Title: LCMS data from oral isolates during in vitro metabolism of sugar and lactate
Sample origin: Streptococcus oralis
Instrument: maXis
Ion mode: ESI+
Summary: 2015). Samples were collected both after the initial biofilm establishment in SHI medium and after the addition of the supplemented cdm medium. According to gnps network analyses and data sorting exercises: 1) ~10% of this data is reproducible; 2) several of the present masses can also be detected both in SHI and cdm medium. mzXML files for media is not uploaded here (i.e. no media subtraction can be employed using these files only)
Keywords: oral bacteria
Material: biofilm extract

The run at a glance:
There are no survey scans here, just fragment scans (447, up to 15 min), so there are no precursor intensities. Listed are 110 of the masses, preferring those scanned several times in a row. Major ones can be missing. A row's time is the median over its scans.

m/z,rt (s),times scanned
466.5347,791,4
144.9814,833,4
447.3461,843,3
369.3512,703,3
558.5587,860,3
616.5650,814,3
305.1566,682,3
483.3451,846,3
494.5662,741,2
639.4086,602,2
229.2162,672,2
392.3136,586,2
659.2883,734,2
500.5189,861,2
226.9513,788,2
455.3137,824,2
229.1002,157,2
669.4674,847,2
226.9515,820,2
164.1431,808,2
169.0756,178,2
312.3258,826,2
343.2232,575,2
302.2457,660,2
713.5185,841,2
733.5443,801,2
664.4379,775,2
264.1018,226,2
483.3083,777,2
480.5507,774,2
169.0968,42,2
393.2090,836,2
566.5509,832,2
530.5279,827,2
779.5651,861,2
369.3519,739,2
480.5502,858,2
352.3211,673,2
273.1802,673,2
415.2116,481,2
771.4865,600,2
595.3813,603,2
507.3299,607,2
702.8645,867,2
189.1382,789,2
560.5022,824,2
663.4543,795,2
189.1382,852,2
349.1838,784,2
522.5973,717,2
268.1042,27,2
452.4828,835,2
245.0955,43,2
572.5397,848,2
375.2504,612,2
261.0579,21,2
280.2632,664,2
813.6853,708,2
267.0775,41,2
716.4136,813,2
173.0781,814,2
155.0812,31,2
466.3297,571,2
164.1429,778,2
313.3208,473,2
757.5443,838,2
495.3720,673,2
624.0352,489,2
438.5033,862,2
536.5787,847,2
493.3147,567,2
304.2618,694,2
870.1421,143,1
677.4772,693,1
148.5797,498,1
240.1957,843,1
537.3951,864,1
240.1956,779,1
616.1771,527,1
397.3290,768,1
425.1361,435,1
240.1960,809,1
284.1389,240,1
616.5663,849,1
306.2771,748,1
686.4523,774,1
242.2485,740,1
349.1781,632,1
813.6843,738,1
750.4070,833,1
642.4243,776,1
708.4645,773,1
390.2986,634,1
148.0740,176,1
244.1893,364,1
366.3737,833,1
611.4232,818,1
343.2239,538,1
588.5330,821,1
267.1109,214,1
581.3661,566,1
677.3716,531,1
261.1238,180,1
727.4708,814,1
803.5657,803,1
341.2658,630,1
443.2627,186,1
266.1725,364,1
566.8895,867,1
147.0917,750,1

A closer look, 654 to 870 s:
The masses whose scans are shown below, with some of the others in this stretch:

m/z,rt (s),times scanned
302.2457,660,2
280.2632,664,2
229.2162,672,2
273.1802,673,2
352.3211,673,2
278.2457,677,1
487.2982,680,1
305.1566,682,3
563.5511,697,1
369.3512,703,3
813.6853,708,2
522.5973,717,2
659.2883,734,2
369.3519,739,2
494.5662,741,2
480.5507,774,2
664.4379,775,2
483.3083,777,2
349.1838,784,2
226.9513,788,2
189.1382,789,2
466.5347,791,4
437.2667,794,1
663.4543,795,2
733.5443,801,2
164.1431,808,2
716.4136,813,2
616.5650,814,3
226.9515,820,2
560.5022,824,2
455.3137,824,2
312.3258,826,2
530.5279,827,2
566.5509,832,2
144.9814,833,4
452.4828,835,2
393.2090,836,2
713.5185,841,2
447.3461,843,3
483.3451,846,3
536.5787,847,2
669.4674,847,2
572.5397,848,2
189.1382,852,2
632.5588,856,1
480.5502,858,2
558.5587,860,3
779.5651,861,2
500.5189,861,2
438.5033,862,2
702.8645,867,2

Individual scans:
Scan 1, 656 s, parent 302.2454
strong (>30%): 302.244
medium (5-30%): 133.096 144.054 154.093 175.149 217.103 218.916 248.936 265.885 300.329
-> Ion formula probably C18H33NNaO+. This ion alone may not settle the call.

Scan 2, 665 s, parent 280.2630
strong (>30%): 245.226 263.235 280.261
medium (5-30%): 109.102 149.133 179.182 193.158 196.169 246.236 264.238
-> Tentatively the lipid FA 18:2 amide (C18H33NO, [M+H]+). Estimated probability 0.61.
Fragment ions:
- m/z 109.102 C8H13+ loss of C10H21NO
- m/z 149.133 C11H17+ loss of C7H17NO
- m/z 193.158 C13H21O+ loss of C5H13N
- m/z 196.169 C12H22NO+ loss of C6H12
- m/z 245.226 C18H29+ loss of H2O + NH3
- m/z 263.235 C18H31O+ loss of NH3
- m/z 280.261 C18H34NO+ precursor

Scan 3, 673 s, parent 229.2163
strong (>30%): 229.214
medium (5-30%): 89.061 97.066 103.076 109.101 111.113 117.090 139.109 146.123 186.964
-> Ion formula probably C14H29O2+.

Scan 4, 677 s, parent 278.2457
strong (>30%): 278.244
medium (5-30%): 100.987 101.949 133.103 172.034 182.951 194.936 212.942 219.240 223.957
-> Ion formula probably C16H33NNaO+. This ion alone may not settle the call.

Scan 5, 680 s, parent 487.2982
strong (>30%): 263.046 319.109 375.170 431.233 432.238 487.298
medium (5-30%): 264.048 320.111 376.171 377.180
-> Tentatively CC(C)(C)c1cc2c(c(C(C)(C)C)c1)OP(=O)(O)Oc1c(cc(C(C)(C)C)cc1C(C)(C)C)C2 (C29H43O4P, [M+H]+). Estimated probability 0.56. Likely class: Organic phosphoric acids and derivatives.
Fragment ions:
- m/z 319.109 C17H20O4P+ loss of C12H24
- m/z 375.170 C21H28O4P+ loss of C8H16
- m/z 431.233 C25H36O4P+ loss of C4H8
- m/z 487.298 C29H44O4P+ precursor
Structure candidates for C29H43O4P [M+H]+, most likely first:
- 56% CC(C)(C)c1cc2c(c(C(C)(C)C)c1)OP(=O)(O)Oc1c(cc(C(C)(C)C)cc1C(C)(C)C)C2
- 3% COP1(=O)Oc2c(cc(C(C)(C)C)cc2C(C)(C)C)-c2cc(C(C)(C)C)cc(C(C)(C)C)c2O1
- 3% CC(C)(C)c1cc(C(C)(C)C)c2cc1Cc1cc(c(C(C)(C)C)cc1C(C)(C)C)OP(=O)(O)O2
- 38% not listed

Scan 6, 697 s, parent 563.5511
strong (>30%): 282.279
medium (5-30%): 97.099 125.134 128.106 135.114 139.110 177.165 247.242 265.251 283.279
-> Ion formula C36H71N2O2+; adduct and structure open. A better scan would help confirm this. Estimated probability 0.95.
Fragment ions:
- m/z 97.099 C7H13+
- m/z 128.106 C7H14NO+
- m/z 135.114 C5H15N2O2+
- m/z 139.110 C9H15O+
- m/z 177.165 C13H21+
- m/z 247.242 C18H31+
- m/z 265.251 C18H33O+
- m/z 282.279 C18H36NO+

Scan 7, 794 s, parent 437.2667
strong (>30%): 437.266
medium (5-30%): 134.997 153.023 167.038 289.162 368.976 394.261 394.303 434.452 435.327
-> Ion formula probably C26H38NaO4+. This ion alone may not settle the call. Some main peaks are unassigned, so the spectrum may be mixed.

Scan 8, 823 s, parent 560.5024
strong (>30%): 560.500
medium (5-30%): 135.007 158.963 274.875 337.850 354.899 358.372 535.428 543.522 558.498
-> Ion formula probably C34H67NNaO3+. This ion alone may not settle the call.

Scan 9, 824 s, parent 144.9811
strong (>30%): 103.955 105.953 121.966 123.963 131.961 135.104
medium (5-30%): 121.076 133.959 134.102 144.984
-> Reads as inorganic or metal-containing ion. Estimated probability 0.80.

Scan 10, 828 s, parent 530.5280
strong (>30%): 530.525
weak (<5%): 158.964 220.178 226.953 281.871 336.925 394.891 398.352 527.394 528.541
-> Ion formula probably C34H69NNaO+. This ion alone may not settle the call.

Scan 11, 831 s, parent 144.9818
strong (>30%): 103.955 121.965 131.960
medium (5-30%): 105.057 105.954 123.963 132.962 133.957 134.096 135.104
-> Reads as inorganic or metal-containing ion. Estimated probability 0.80.

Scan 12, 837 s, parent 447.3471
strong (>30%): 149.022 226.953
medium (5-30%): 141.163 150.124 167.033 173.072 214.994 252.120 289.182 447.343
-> Ion formula probably C28H47O4+.

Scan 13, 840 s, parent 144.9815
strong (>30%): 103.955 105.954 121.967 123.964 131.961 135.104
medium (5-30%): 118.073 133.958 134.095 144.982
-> Reads as inorganic or metal-containing ion. Estimated probability 0.80.

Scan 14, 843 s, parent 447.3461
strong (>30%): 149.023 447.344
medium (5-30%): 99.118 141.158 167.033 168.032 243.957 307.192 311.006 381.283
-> Likely formula C28H46O4 ([M+H]+, ion C28H47O4+). Estimated probability 0.73. Likely class: Benzene and substituted derivatives.
Fragment ions:
- m/z 99.118 C7H15+
- m/z 149.023 C8H5O3+
- m/z 167.033 C8H7O4+
- m/z 307.192 C18H27O4+ loss of C10H20
- m/z 447.344 C28H47O4+ precursor

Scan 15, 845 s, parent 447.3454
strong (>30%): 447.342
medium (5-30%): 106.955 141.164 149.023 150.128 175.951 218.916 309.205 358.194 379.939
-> Ion formula C28H47O4+; adduct and structure open. A better scan would help confirm this.

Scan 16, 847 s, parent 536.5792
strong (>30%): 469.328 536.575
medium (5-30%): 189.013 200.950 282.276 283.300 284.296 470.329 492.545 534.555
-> Ion formula probably C36H74NO+. A better scan would help confirm this.

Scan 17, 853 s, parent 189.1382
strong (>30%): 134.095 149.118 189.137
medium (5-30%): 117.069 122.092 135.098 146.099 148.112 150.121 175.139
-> Ion formula C12H17N2+; adduct and structure open. A better scan would help confirm this. Estimated probability 0.97.
Fragment ions:
- m/z 117.069 C9H9+ loss of C3H8N2
- m/z 134.095 C9H12N+ loss of C3H5N
- m/z 148.112 C10H14N+ loss of C2H3N
- m/z 189.137 C12H17N2+ precursor

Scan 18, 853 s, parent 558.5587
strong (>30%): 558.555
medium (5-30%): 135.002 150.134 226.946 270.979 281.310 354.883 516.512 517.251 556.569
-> Ion formula probably C36H73NNaO+. This ion alone may not settle the call.

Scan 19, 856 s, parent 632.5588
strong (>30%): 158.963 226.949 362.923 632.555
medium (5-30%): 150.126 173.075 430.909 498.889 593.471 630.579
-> Ion formula probably C38H75NNaO4+. This ion alone may not settle the call. Some main peaks are unassigned, so the spectrum may be mixed.

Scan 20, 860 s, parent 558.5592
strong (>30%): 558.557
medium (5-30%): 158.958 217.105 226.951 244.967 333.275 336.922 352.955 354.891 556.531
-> Ion formula probably C36H73NNaO+. This ion alone may not settle the call.

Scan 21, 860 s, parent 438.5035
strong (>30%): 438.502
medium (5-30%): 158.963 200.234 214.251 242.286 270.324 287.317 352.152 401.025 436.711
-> Ion formula probably C30H64N+. A better scan would help confirm this.

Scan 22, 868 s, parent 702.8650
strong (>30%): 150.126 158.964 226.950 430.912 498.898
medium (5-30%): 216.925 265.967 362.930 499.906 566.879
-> No confident match or formula.

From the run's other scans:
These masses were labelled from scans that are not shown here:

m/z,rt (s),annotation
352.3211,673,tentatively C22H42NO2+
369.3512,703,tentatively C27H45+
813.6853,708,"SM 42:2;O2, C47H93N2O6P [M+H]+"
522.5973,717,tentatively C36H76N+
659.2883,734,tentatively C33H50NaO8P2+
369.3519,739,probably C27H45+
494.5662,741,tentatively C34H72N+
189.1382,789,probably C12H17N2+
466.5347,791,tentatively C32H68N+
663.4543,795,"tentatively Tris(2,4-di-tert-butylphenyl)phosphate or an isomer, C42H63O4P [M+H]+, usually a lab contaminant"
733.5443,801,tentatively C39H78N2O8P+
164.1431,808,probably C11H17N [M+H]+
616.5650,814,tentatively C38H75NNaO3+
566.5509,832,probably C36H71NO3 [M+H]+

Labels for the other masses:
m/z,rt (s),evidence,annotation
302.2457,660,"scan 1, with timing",probably [M+Na]+ of the molecule that gives 280.2632 (tentatively FA 18:2 amide)
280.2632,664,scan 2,"tentatively FA 18:2 amide, C18H33NO [M+H]+"
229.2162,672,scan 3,tentatively C14H29O2+
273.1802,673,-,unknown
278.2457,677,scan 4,tentatively C16H33NNaO+
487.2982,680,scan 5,"tentatively CC(C)(C)c1cc2c(c(C(C)(C)C)c1)OP(=O)(O)Oc1c(cc(C(C)(C)C)cc1C(C)(C)C)C2, C29H43O4P [M+H]+, usually a lab contaminant"
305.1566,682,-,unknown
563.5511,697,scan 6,probably C36H71N2O2+
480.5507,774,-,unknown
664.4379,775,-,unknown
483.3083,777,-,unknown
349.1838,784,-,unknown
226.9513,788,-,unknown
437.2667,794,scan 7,tentatively C26H38NaO4+ (the spectrum may be mixed)
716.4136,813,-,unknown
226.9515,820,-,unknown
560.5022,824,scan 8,tentatively C34H67NNaO3+
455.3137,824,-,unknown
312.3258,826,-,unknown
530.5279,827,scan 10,tentatively C34H69NNaO+
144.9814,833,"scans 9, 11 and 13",probably an inorganic or metal-containing ion
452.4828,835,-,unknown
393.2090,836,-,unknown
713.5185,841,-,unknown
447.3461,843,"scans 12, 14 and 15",probably C28H46O4 [M+H]+
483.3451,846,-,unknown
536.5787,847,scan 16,tentatively C36H74NO+
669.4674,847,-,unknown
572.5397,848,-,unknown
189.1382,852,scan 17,probably C12H17N2+
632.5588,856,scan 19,tentatively C38H75NNaO4+ (the spectrum may be mixed)
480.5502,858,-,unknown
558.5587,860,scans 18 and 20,tentatively C36H73NNaO+
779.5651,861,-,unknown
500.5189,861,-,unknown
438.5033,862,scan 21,tentatively C30H64N+
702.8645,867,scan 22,unknown

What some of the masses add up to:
- At 664 s, 2 masses probably come from one molecule, tentatively FA 18:2 amide (C18H33NO): 280.2632 [M+H]+ and 302.2457 [M+Na]+.